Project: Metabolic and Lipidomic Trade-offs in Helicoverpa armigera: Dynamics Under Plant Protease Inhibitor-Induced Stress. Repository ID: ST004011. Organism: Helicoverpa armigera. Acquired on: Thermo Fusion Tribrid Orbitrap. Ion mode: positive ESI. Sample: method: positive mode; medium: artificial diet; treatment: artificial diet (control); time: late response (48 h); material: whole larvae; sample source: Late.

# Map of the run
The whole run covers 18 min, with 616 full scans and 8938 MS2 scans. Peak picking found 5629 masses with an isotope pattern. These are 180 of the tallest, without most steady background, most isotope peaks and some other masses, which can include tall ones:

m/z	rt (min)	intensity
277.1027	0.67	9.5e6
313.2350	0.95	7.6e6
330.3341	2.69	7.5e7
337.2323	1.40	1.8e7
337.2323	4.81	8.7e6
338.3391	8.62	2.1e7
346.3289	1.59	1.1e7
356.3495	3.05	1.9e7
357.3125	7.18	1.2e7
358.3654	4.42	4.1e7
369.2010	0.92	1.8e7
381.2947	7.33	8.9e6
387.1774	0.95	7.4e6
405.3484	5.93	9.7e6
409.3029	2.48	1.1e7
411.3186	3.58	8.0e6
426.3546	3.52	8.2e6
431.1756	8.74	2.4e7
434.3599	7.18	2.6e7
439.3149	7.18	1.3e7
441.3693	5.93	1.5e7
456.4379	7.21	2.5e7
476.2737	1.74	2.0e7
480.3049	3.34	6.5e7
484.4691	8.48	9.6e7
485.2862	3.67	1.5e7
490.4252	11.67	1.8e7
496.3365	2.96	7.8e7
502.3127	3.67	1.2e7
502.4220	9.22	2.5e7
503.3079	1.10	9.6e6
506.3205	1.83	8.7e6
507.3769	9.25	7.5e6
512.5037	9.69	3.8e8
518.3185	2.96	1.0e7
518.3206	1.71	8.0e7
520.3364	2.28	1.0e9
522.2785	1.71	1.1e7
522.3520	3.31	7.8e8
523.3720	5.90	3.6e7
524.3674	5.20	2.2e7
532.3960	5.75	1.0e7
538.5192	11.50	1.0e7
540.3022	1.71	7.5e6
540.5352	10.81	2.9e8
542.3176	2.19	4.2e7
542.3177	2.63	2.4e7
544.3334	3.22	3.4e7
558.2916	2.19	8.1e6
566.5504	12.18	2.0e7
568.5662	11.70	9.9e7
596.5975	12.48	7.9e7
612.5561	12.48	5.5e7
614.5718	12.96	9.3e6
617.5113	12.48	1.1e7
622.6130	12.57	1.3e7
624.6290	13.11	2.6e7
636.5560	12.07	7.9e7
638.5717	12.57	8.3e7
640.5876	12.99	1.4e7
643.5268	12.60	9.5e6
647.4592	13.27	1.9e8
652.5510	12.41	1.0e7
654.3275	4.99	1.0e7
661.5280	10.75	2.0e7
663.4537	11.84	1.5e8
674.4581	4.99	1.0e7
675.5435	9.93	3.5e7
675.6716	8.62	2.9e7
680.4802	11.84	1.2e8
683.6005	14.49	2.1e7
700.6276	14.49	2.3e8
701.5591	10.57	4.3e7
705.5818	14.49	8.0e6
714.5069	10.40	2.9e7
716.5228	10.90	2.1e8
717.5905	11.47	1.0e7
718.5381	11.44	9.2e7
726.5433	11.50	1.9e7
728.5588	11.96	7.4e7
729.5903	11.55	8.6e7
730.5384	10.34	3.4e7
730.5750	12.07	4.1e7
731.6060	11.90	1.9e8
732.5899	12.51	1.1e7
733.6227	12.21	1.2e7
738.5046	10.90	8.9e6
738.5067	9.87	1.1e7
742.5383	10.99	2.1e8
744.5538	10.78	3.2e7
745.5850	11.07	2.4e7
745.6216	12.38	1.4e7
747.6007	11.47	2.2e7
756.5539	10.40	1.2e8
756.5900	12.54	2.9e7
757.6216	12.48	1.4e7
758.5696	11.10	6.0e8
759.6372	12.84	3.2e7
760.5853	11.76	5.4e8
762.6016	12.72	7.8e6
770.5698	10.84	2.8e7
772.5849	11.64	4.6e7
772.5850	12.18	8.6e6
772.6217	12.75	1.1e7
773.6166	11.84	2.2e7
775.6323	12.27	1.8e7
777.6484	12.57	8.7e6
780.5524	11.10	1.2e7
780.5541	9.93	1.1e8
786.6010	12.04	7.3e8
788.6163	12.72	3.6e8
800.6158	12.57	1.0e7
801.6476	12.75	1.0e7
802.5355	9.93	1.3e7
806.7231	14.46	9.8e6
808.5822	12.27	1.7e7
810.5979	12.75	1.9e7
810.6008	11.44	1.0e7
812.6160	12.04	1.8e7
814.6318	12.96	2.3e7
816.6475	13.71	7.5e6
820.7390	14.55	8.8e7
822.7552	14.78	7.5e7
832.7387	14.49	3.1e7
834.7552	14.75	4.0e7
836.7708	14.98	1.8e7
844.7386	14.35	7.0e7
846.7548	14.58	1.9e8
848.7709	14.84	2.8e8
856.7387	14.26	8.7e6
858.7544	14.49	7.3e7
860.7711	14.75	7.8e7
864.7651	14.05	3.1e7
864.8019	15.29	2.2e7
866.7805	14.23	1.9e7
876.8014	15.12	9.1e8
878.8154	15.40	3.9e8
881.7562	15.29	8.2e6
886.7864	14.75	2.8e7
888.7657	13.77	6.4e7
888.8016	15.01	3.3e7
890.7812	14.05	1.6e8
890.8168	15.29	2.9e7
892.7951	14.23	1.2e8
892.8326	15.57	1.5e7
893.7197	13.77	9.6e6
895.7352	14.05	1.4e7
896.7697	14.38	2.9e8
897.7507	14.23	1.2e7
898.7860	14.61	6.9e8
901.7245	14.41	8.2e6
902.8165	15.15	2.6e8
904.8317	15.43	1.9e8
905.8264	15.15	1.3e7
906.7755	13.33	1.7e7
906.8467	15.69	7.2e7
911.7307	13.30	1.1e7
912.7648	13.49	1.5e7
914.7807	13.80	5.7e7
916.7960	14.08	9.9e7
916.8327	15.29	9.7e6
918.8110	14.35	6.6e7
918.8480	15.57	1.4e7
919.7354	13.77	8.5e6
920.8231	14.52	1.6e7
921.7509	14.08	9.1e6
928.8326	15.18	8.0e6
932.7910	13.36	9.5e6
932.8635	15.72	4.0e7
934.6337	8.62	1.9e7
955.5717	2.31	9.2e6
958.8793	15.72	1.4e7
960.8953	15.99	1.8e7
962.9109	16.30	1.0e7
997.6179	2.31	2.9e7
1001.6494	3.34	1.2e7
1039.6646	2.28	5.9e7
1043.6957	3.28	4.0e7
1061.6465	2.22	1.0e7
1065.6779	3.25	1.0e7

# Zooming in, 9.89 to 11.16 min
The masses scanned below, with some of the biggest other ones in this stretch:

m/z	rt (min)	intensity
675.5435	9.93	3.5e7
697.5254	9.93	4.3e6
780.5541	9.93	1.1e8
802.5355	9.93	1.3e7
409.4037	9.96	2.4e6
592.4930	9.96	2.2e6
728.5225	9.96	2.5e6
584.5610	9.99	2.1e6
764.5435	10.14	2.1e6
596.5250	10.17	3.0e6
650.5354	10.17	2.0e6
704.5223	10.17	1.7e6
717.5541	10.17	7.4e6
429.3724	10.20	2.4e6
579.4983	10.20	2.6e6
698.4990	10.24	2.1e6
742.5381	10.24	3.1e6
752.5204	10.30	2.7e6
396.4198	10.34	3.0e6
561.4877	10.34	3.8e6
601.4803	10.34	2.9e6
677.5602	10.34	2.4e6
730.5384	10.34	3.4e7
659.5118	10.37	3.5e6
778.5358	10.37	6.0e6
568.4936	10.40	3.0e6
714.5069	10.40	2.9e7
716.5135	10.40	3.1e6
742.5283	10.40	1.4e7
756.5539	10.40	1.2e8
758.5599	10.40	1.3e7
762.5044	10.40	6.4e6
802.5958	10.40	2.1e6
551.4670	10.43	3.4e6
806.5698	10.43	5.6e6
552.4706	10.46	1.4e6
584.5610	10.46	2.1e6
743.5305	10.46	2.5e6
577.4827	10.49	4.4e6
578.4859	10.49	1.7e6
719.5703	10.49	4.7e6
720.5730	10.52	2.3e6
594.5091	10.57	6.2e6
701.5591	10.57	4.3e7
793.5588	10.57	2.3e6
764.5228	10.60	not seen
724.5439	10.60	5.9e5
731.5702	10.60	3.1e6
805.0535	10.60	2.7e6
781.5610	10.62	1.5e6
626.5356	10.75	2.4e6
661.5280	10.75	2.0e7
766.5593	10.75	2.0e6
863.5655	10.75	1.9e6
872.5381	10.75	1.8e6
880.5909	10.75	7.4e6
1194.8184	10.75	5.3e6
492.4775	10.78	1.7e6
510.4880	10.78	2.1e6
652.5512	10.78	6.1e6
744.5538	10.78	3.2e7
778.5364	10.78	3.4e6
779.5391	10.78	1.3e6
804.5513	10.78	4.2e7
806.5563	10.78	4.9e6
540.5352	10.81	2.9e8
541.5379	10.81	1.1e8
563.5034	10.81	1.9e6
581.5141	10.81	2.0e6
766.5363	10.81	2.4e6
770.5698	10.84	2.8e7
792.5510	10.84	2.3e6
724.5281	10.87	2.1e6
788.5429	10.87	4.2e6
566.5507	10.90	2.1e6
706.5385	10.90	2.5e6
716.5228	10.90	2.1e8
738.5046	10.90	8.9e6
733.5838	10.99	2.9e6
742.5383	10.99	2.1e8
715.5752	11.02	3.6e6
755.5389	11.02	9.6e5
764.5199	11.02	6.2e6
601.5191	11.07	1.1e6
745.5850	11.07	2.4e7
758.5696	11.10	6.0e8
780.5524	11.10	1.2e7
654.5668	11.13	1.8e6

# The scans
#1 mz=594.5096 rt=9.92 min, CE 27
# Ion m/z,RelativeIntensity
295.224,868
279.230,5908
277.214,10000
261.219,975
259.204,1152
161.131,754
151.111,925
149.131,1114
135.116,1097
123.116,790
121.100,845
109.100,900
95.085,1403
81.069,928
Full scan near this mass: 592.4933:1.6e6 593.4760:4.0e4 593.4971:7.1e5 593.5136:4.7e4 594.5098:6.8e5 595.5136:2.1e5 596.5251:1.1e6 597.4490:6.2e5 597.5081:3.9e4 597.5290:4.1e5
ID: Likely formula C36H64O5 ([M+NH4]+, ion C36H68NO5+). (p = 0.87).
Peak assignments: m/z 295.224 C18H31O3+; m/z 279.230 C18H31O2+; m/z 277.214 C18H29O2+; m/z 261.219 C18H29O+; m/z 259.204 C18H27O+; m/z 161.131 C12H17+; m/z 151.111 C10H15O+; m/z 149.131 C11H17+; m/z 135.116 C10H15+; m/z 123.116 C9H15+; m/z 121.100 C9H13+; m/z 109.100 C8H13+; m/z 95.085 C7H11+; m/z 81.069 C6H9+

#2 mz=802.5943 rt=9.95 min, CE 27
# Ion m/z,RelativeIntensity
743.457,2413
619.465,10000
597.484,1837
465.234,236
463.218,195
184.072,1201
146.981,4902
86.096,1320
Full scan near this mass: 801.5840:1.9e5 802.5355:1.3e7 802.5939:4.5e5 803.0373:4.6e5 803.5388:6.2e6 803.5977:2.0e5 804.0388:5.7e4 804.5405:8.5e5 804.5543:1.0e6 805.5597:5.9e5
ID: Probably PC 36:2;O, C44H84NO9P, as [M+H]+. This scan alone may not settle the call. (p = 0.87) The spectrum may be mixed.
Peak assignments: m/z 619.465 C34H68O7P+ loss of C10H17NO2; m/z 597.484 C32H70O7P+; m/z 184.072 C5H15NO4P+; m/z 86.096 C5H12N+

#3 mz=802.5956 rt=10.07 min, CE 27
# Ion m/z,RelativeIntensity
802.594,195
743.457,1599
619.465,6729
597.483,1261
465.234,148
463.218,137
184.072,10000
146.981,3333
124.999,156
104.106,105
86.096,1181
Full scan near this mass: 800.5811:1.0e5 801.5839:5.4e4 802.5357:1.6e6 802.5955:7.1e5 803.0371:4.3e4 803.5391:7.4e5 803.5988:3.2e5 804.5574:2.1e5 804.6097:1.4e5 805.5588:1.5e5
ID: A weak lead: PC 36:2;O, C44H84NO9P, [M+H]+. This spectrum alone may not be enough to confirm it. (p = 0.51) The spectrum may be mixed.
Peak assignments: m/z 802.594 precursor; m/z 619.465 C34H68O7P+ loss of C10H17NO2; m/z 597.483 C32H70O7P+; m/z 184.072 C5H15NO4P+; m/z 86.096 C5H12N+

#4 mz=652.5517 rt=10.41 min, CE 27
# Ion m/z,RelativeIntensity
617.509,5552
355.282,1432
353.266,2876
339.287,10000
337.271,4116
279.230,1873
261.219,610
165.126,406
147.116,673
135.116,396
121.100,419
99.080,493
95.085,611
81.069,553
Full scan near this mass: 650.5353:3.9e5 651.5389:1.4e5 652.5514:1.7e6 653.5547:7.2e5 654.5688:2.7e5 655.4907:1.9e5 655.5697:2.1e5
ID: Ion formula probably C39H74NO6+.
Peak assignments: m/z 617.509 C39H69O5+ loss of H2O + NH3; m/z 355.282 C21H39O4+; m/z 353.266 C21H37O4+; m/z 339.287 C21H39O3+; m/z 337.271 C21H37O3+; m/z 279.230 C18H31O2+; m/z 261.219 C18H29O+; m/z 165.126 C11H17O+; m/z 147.116 C11H15+; m/z 121.100 C9H13+; m/z 99.080 C6H11O+; m/z 95.085 C7H11+; m/z 81.069 C6H9+

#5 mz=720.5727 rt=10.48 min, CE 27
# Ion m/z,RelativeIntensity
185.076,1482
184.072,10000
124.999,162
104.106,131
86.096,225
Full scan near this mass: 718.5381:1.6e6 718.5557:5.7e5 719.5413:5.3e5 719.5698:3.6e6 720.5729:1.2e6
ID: Probably SM 34:1;O3, C39H79N2O7P, as [M+H]+. What was isolated is the M+1 isotope of that ion. (p = 0.80)

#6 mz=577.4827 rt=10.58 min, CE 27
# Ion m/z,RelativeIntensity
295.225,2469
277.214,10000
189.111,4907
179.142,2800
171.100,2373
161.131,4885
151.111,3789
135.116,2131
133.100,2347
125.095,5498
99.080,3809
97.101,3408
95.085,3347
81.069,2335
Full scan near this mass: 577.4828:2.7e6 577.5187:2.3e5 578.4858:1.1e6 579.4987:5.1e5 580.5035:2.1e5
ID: This mass peaks at the same time as that of scan 1, and together they fit one molecule, C36H64O5, as [M+NH4]+ there and [M+H]+ here. So this ion is probably C36H65O5+.
Peak assignments: m/z 295.225 C18H31O3+; m/z 277.214 C18H29O2+; m/z 189.111 C9H17O4+; m/z 179.142 C12H19O+; m/z 171.100 C9H15O3+; m/z 161.131 C12H17+; m/z 151.111 C10H15O+; m/z 135.116 C10H15+; m/z 133.100 C10H13+; m/z 125.095 C8H13O+; m/z 99.080 C6H11O+; m/z 97.101 C7H13+; m/z 95.085 C7H11+; m/z 81.069 C6H9+

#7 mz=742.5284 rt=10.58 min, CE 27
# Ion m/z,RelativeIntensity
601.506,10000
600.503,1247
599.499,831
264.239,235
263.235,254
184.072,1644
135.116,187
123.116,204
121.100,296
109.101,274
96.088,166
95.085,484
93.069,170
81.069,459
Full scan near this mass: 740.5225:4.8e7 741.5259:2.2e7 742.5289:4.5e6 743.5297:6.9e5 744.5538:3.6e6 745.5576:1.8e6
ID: Ion formula probably C41H75NO8P+. What was isolated is the M+2 isotope of that ion. (p = 0.61)

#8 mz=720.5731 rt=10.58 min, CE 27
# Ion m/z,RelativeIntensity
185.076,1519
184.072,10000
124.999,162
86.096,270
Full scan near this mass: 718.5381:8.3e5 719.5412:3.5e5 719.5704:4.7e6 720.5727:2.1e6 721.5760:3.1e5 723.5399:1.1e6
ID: Probably SM 34:1;O3, C39H79N2O7P, as [M+H]+. What was isolated is the M+1 isotope of that ion. (p = 0.81)

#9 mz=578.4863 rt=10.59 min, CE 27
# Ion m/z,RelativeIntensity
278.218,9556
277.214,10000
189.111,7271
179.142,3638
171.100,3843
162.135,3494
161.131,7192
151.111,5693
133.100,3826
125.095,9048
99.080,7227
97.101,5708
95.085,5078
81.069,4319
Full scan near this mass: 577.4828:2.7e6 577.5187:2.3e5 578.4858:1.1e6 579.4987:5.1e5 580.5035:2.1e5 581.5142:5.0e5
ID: Low-mass fragments fit 161.131 C12H17+, 133.100 C10H13+, 97.101 C7H13+, 95.085 C7H11+, 81.069 C6H9+.

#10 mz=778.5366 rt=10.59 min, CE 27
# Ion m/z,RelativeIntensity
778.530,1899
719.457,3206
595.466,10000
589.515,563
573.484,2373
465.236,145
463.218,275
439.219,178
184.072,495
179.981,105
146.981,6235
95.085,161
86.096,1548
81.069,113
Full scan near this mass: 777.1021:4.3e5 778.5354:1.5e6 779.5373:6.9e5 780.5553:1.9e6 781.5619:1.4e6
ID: Ion formula probably C42H78NNaO8P+. (p = 0.51). Likely class: Glycerophospholipids.
Peak assignments: m/z 778.530 precursor; m/z 719.457 C39H69NaO8P+ loss of C3H9N; m/z 146.981 C2H5NaO4P+; m/z 86.096 C5H12N+

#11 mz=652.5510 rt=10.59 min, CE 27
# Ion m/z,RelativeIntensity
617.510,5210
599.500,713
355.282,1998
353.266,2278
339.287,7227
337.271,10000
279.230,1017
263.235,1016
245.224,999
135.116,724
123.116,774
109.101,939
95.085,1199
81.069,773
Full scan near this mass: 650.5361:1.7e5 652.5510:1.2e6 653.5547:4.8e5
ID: Ion formula probably C39H74NO6+.
Peak assignments: m/z 617.510 C39H69O5+ loss of H2O + NH3; m/z 599.500 C39H67O4+ loss of 2 H2O + NH3; m/z 355.282 C21H39O4+; m/z 353.266 C21H37O4+; m/z 339.287 C21H39O3+; m/z 337.271 C21H37O3+; m/z 279.230 C18H31O2+; m/z 263.235 C18H31O+; m/z 245.224 C18H29+; m/z 135.116 C10H15+; m/z 123.116 C9H15+; m/z 109.101 C8H13+; m/z 95.085 C7H11+; m/z 81.069 C6H9+

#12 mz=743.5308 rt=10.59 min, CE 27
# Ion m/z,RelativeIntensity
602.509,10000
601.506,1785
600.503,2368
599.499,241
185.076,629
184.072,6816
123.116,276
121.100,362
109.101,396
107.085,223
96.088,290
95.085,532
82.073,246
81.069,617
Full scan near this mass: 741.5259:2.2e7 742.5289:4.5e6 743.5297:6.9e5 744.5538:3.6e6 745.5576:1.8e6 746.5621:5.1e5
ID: Ion formula probably C38H77N2NaO8P+. This ion alone may not settle the call. (p = 0.78).
Peak assignments: m/z 602.509 C36H69NNaO4+ loss of C2H8NO4P; m/z 95.085 C7H11+; m/z 81.069 C6H9+

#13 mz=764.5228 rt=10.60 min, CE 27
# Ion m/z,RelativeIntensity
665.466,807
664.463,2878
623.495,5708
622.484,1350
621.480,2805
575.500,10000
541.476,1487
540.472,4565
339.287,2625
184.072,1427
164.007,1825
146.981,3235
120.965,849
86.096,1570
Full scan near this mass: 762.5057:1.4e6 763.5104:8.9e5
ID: A weak lead: PE 38:6, C43H74NO8P, [M+H]+. (p = 0.65).
Peak assignments: m/z 664.463 C38H67NO6P+ loss of C5H8O2; m/z 575.500 C37H67O4+ loss of C6H8NO4P; m/z 540.472 C36H62NO2+; m/z 339.287 C21H39O3+; m/z 184.072 C5H15NO4P+; m/z 86.096 C5H12N+

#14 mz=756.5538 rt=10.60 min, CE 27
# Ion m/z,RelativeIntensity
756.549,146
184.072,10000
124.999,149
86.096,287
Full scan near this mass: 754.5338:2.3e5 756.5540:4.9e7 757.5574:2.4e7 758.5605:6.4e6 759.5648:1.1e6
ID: Likely formula C42H78NO8P ([M+H]+, ion C42H79NO8P+). (p = 0.93). Likely class: Glycerophospholipids.
Peak assignments: m/z 756.549 precursor; m/z 184.072 C5H15NO4P+

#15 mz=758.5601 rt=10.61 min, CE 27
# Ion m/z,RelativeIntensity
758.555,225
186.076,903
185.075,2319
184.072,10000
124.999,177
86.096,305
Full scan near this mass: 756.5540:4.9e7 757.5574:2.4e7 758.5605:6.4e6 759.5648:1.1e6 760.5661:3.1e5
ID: Probably PC 34:3, C42H78NO8P, as [M+H]+. What was isolated is the M+2 isotope of that ion. (p = 0.88)

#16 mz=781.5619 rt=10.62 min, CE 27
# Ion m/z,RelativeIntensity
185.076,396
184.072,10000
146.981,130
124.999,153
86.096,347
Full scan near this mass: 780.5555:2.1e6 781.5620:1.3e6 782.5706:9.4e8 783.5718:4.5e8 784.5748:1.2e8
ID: A weak lead: PC 36:5, C44H78NO8P, [M+H]+. What was isolated is the M+1 isotope of that ion. (p = 0.51)

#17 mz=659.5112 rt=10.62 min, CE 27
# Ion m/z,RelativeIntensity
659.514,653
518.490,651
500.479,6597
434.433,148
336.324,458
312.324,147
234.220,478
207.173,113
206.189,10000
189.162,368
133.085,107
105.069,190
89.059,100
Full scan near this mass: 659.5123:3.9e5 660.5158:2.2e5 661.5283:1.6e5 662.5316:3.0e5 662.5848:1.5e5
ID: Probably PE-Cer 34:2;O2, C36H71N2O6P, as [M+H]+. (p = 0.80).
Peak assignments: m/z 659.514 precursor; m/z 518.490 C34H64NO2+ loss of C2H8NO4P; m/z 500.479 C34H62NO+; m/z 336.324 C22H42NO+; m/z 234.220 C16H28N+; m/z 206.189 C14H24N+

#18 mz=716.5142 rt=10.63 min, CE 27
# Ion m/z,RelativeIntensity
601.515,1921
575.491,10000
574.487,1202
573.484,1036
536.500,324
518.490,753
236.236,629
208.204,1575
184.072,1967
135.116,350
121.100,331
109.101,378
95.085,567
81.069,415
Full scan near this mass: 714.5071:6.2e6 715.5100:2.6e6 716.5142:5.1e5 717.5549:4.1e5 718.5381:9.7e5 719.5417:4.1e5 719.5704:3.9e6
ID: The ion is C39H73NO8P+. (p = 0.92) Likely class: Glycerophospholipids. What was isolated is the M+2 isotope of that ion.

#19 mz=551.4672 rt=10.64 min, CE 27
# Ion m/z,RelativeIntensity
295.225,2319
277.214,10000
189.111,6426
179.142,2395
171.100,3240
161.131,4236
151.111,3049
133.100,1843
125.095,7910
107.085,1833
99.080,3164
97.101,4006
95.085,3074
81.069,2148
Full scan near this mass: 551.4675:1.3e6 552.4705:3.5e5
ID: Ion formula probably C34H63O5+. (p = 0.71).
Peak assignments: m/z 295.225 C18H31O3+; m/z 277.214 C18H29O2+; m/z 189.111 C9H17O4+; m/z 179.142 C12H19O+; m/z 171.100 C9H15O3+; m/z 161.131 C12H17+; m/z 151.111 C10H15O+; m/z 133.100 C10H13+; m/z 125.095 C8H13O+; m/z 107.085 C8H11+; m/z 99.080 C6H11O+; m/z 97.101 C7H13+; m/z 95.085 C7H11+; m/z 81.069 C6H9+

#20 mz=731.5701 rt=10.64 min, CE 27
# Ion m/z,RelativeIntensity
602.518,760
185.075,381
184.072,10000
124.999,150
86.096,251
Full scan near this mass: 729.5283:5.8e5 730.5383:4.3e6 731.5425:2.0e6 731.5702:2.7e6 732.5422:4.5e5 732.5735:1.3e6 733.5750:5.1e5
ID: Tentative formulas, best first: C40H80N2O7P+, score 0.28.

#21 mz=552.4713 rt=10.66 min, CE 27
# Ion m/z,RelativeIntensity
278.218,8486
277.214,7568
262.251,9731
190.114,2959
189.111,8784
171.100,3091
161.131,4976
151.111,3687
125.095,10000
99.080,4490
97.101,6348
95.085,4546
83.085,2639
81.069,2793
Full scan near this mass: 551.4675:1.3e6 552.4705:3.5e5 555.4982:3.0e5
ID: Ion formula probably C34H63O5+. What was isolated is the M+1 isotope of that ion. (p = 0.68)

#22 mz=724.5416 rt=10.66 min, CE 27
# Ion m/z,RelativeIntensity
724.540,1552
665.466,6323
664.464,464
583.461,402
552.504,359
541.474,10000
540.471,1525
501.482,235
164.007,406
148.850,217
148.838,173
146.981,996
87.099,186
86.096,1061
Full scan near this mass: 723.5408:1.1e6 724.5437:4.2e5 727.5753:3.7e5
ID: A weak lead: SM 34:2;O2, C39H77N2O6P, [M+Na]+. What was isolated is the M+1 isotope of that ion. (p = 0.65)

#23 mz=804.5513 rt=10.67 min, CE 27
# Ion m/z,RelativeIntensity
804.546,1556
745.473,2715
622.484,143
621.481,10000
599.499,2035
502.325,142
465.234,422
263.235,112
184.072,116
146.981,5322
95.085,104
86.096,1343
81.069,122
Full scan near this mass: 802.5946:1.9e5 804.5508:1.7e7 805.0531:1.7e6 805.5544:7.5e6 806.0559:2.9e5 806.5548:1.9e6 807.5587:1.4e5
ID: Likely formula C44H80NO8P ([M+Na]+, ion C44H80NNaO8P+). (p = 0.88). Likely class: Glycerophospholipids. This scan alone may not settle the call.
Peak assignments: m/z 804.546 precursor; m/z 745.473 C41H71NaO8P+ loss of C3H9N; m/z 146.981 C2H5NaO4P+; m/z 86.096 C5H12N+

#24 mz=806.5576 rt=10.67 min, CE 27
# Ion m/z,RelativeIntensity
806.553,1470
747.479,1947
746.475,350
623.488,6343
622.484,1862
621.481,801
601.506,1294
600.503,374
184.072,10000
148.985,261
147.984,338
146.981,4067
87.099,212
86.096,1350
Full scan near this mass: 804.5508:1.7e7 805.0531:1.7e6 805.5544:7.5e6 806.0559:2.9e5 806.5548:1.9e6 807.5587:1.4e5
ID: Losses from the precursor: C3H9N to 747.479. Low-mass fragments fit 86.096 C5H12N+.

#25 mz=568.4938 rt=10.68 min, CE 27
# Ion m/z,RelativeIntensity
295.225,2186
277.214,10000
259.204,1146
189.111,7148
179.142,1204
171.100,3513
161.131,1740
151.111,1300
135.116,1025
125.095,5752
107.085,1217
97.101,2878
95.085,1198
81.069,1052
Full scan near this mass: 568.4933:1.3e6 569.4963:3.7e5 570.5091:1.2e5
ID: Ion formula probably C34H66NO5+. (p = 0.69).
Peak assignments: m/z 295.225 C18H31O3+; m/z 277.214 C18H29O2+; m/z 259.204 C18H27O+; m/z 189.111 C9H17O4+; m/z 179.142 C12H19O+; m/z 171.100 C9H15O3+; m/z 161.131 C12H17+; m/z 151.111 C10H15O+; m/z 135.116 C10H15+; m/z 125.095 C8H13O+; m/z 107.085 C8H11+; m/z 97.101 C7H13+; m/z 95.085 C7H11+; m/z 81.069 C6H9+

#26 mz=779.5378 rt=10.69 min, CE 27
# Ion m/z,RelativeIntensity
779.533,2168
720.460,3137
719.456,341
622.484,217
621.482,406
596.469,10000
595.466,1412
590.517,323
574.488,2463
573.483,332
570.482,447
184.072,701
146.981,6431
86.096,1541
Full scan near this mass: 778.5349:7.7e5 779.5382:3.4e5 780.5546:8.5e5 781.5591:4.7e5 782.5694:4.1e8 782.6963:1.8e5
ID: Losses from the precursor: C3H9N to 720.460. Low-mass fragments fit 86.096 C5H12N+.

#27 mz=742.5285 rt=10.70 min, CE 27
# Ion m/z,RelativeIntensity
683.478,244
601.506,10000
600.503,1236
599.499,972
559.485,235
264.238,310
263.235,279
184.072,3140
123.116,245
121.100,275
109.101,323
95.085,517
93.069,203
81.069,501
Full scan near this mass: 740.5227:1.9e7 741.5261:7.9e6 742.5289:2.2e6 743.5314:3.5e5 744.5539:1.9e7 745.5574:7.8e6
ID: Ion formula probably C41H75NO8P+. (p = 0.85) Likely class: Glycerophospholipids. What was isolated is the M+2 isotope of that ion.

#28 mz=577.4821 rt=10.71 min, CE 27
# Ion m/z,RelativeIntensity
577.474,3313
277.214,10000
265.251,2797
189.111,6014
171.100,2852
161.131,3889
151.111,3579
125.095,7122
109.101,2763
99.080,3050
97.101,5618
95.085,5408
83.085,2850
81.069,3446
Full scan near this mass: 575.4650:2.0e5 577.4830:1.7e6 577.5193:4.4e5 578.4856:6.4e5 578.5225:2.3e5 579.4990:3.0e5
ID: This mass peaks at the same time as that of scan 1, and together they fit one molecule, C36H64O5, as [M+NH4]+ there and [M+H]+ here. That would make the ion C36H65O5+.
Peak assignments: m/z 577.474 precursor; m/z 277.214 C18H29O2+; m/z 265.251 C18H33O+; m/z 189.111 C9H17O4+; m/z 171.100 C9H15O3+; m/z 161.131 C12H17+; m/z 151.111 C10H15O+; m/z 125.095 C8H13O+; m/z 109.101 C8H13+; m/z 99.080 C6H11O+; m/z 97.101 C7H13+; m/z 95.085 C7H11+; m/z 83.085 C6H11+; m/z 81.069 C6H9+

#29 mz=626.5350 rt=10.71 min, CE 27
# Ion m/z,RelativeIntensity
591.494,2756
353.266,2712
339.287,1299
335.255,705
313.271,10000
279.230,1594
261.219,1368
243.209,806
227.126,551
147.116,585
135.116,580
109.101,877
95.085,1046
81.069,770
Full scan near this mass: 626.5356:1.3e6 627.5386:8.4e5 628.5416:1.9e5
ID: Ion formula probably C37H72NO6+.
Peak assignments: m/z 591.494 C37H67O5+ loss of H2O + NH3; m/z 353.266 C21H37O4+; m/z 339.287 C21H39O3+; m/z 335.255 C21H35O3+; m/z 313.271 C19H37O3+; m/z 279.230 C18H31O2+; m/z 261.219 C18H29O+; m/z 243.209 C18H27+; m/z 227.126 C12H19O4+; m/z 147.116 C11H15+; m/z 135.116 C10H15+; m/z 109.101 C8H13+; m/z 95.085 C7H11+; m/z 81.069 C6H9+

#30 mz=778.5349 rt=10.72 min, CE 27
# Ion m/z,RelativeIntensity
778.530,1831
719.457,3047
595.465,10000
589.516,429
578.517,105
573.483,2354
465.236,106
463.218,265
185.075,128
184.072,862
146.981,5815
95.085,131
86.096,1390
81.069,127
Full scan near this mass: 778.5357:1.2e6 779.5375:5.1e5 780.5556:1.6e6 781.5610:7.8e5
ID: Ion formula probably C42H78NNaO8P+. (p = 0.51). Likely class: Glycerophospholipids.
Peak assignments: m/z 778.530 precursor; m/z 719.457 C39H69NaO8P+ loss of C3H9N; m/z 146.981 C2H5NaO4P+; m/z 86.096 C5H12N+

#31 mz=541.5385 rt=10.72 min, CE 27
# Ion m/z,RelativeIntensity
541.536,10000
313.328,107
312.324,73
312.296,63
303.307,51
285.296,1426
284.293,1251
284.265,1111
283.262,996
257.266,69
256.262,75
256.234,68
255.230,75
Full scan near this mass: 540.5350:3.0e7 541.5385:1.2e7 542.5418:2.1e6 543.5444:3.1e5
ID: Ion formula probably C34H70NO3+. What was isolated is the M+1 isotope of that ion.

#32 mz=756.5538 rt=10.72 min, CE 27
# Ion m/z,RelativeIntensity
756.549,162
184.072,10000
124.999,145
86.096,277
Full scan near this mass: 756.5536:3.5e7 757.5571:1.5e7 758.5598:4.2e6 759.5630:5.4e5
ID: Likely formula C42H78NO8P ([M+H]+, ion C42H79NO8P+). (p = 0.93). Likely class: Glycerophospholipids.
Peak assignments: m/z 756.549 precursor; m/z 184.072 C5H15NO4P+

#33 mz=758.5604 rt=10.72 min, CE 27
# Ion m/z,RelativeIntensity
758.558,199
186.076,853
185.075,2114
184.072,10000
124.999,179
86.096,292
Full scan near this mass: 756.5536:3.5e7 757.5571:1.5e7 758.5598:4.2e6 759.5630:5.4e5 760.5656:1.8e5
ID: Ion formula probably C42H79NO8P+. What was isolated is the M+2 isotope of that ion. (p = 0.74)

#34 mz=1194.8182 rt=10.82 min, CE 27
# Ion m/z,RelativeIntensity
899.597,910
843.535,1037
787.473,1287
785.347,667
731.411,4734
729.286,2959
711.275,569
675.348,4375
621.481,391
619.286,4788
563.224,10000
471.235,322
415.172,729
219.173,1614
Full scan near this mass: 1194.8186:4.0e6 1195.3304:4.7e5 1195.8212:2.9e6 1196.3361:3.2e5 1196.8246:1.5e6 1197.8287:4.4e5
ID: Ion formula probably C73H112NO12+. (p = 0.35).
Peak assignments: m/z 899.597 C56H83O9+; m/z 843.535 C52H75O9+; m/z 787.473 C48H67O9+; m/z 785.347 C45H53O12+; m/z 731.411 C44H59O9+; m/z 729.286 C41H45O12+; m/z 675.348 C40H51O9+; m/z 415.172 C23H27O7+; m/z 219.173 C15H23O+

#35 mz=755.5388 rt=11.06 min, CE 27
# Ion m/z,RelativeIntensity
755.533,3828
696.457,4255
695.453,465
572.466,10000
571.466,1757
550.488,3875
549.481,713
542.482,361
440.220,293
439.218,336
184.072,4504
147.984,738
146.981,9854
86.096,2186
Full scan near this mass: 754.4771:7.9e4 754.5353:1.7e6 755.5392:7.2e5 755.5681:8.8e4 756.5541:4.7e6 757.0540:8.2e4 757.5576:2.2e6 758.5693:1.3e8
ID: Losses from the precursor: C3H9N to 696.457. Low-mass fragments fit 86.096 C5H12N+.

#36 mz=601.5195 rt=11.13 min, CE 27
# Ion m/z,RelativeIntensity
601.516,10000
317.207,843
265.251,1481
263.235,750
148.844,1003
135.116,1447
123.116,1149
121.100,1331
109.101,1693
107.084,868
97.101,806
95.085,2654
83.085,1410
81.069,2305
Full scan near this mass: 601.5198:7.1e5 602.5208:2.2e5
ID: Likely formula C39H70O5 ([M+H-H2O]+, ion C39H69O4+). (p = 0.89). Likely class: Glycerolipids.
Peak assignments: m/z 601.516 precursor; m/z 317.207 C20H29O3+; m/z 265.251 C18H33O+; m/z 263.235 C18H31O+; m/z 135.116 C10H15+; m/z 123.116 C9H15+; m/z 121.100 C9H13+; m/z 109.101 C8H13+; m/z 107.084 C8H11+; m/z 97.101 C7H13+; m/z 95.085 C7H11+; m/z 83.085 C6H11+; m/z 81.069 C6H9+

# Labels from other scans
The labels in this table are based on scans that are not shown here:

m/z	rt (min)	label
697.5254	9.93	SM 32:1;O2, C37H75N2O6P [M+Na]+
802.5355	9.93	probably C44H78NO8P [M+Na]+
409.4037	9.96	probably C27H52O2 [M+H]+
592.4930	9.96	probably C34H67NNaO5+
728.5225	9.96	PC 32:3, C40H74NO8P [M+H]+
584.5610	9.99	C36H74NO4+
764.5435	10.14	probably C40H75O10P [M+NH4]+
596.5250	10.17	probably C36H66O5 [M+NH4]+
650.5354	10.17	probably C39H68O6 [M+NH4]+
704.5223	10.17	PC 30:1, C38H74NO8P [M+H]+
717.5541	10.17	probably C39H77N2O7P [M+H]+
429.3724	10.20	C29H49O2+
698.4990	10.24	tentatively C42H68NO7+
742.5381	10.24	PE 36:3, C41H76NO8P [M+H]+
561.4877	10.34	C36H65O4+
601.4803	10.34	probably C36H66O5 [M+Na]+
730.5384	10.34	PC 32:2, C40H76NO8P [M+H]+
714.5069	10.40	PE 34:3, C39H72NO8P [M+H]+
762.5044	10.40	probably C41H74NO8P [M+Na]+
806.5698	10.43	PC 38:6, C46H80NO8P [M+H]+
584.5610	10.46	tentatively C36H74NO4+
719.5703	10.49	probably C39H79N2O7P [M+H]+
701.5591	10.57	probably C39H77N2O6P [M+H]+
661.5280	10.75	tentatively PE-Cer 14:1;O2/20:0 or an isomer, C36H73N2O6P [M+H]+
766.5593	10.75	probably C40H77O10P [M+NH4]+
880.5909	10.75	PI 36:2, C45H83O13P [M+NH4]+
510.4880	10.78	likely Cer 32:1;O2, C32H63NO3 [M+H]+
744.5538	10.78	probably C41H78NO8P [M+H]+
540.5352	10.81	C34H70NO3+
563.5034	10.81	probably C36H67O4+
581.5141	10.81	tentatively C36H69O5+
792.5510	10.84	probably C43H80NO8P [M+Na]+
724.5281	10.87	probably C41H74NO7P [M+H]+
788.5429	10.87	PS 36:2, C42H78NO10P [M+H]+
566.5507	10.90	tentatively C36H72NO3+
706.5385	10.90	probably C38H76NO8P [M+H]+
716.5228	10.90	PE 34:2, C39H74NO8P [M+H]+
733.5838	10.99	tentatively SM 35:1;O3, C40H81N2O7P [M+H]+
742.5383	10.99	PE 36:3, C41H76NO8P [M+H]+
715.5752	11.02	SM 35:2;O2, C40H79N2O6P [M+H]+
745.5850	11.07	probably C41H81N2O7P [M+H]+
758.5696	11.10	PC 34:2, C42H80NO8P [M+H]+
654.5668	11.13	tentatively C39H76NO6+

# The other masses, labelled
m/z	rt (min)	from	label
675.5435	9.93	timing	probably [M+H]+ of the molecule that gives 697.5254 (SM 32:1;O2)
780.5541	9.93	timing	probably [M+H]+ of the molecule that gives 802.5355 (C44H78NO8P)
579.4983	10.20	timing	probably [M+H]+ of the molecule that gives 596.5250 (C36H66O5)
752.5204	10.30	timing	probably [M+Na]+ of the molecule that gives 730.5384 (PC 32:2)
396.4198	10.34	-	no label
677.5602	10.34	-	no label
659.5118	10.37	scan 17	likely PE-Cer 34:2;O2, C36H71N2O6P [M+H]+
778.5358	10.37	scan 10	tentatively C42H78NNaO8P+
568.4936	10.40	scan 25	tentatively C34H66NO5+
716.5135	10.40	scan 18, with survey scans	probably an isotope peak of 714.5069
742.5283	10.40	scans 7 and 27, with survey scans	probably an isotope peak of 740.5226
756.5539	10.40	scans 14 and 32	probably C42H78NO8P [M+H]+
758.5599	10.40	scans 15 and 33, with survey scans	probably an isotope peak of 756.5539
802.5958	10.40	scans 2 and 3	likely PC 36:2;O, C44H84NO9P [M+H]+ (the spectrum may be mixed)
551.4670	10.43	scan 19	tentatively C34H63O5+
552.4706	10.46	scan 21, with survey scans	probably an isotope peak of 551.4670
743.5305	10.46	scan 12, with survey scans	probably an isotope peak of 740.5226, and not the ion that its scan alone suggests
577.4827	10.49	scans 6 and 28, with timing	probably [M+H]+ of the molecule that gives 594.5091 (C36H64O5)
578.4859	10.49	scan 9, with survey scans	probably an isotope peak of 577.4827
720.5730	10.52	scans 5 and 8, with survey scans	probably an isotope peak of 719.5703
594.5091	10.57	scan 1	probably C36H64O5 [M+NH4]+
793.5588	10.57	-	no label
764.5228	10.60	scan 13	tentatively PE 38:6, C43H74NO8P [M+H]+ (not in the survey scan, so doubtful)
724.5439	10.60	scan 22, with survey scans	probably an isotope peak of 723.5406
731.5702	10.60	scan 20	no label
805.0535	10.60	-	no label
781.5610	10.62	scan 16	perhaps an isotope peak of C44H79NO8P+
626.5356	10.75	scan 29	tentatively C37H72NO6+
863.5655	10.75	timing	probably [M+H]+ of the molecule that gives 880.5909 (PI 36:2)
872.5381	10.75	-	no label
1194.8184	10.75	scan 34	tentatively C73H112NO12+
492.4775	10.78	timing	probably [M+H-H2O]+ of the molecule that gives 510.4880 (likely Cer 32:1;O2)
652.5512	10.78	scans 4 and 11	tentatively C39H74NO6+
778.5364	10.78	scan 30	tentatively C42H78NNaO8P+
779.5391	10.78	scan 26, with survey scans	probably an isotope peak of 778.5364
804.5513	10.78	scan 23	probably C44H80NO8P [M+Na]+
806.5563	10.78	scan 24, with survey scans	probably an isotope peak of 804.5513
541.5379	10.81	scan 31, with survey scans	probably an isotope peak of 540.5352
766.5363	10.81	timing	probably [M+Na]+ of the molecule that gives 744.5538 (C41H78NO8P)
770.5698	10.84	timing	probably [M+H]+ of the molecule that gives 792.5510 (C43H80NO8P)
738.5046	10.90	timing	probably [M+Na]+ of the molecule that gives 716.5228 (PE 34:2)
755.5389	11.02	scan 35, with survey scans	probably an isotope peak of 754.5356
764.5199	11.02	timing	probably [M+Na]+ of the molecule that gives 742.5383 (PE 36:3)
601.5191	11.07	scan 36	probably C39H70O5 [M+H-H2O]+
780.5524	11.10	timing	probably [M+Na]+ of the molecule that gives 758.5696 (PC 34:2)

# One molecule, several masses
- At 9.93 min, 2 masses probably come from one molecule, SM 32:1;O2 (C37H75N2O6P): 697.5254 [M+Na]+ and 675.5435 [M+H]+.
- At 9.93 min, 2 masses probably come from one molecule, C44H78NO8P: 802.5355 [M+Na]+ and 780.5541 [M+H]+.
- At 10.17 min, 2 masses probably come from one molecule, C36H66O5: 596.5250 [M+NH4]+ and 579.4983 [M+H]+.
- At 10.34 min, 2 masses probably come from one molecule, PC 32:2 (C40H76NO8P): 730.5384 [M+H]+ and 752.5204 [M+Na]+.
- At 10.57 min, 2 masses probably come from one molecule, C36H64O5: 594.5091 [M+NH4]+ and 577.4827 [M+H]+.
- At 10.75 min, 2 masses probably come from one molecule, PI 36:2 (C45H83O13P): 880.5909 [M+NH4]+ and 863.5655 [M+H]+.
- At 10.78 min, 2 masses probably come from one molecule, likely Cer 32:1;O2 (C32H63NO3): 510.4880 [M+H]+ and 492.4775 [M+H-H2O]+.
- At 10.78 min, 2 masses probably come from one molecule, C41H78NO8P: 744.5538 [M+H]+ and 766.5363 [M+Na]+.
- At 10.84 min, 2 masses probably come from one molecule, C43H80NO8P: 792.5510 [M+Na]+ and 770.5698 [M+H]+.
- At 10.90 min, 2 masses probably come from one molecule, PE 34:2 (C39H74NO8P): 716.5228 [M+H]+ and 738.5046 [M+Na]+.
- At 10.99 min, 2 masses probably come from one molecule, PE 36:3 (C41H76NO8P): 742.5383 [M+H]+ and 764.5199 [M+Na]+.
- At 11.10 min, 2 masses probably come from one molecule, PC 34:2 (C42H80NO8P): 758.5696 [M+H]+ and 780.5524 [M+Na]+.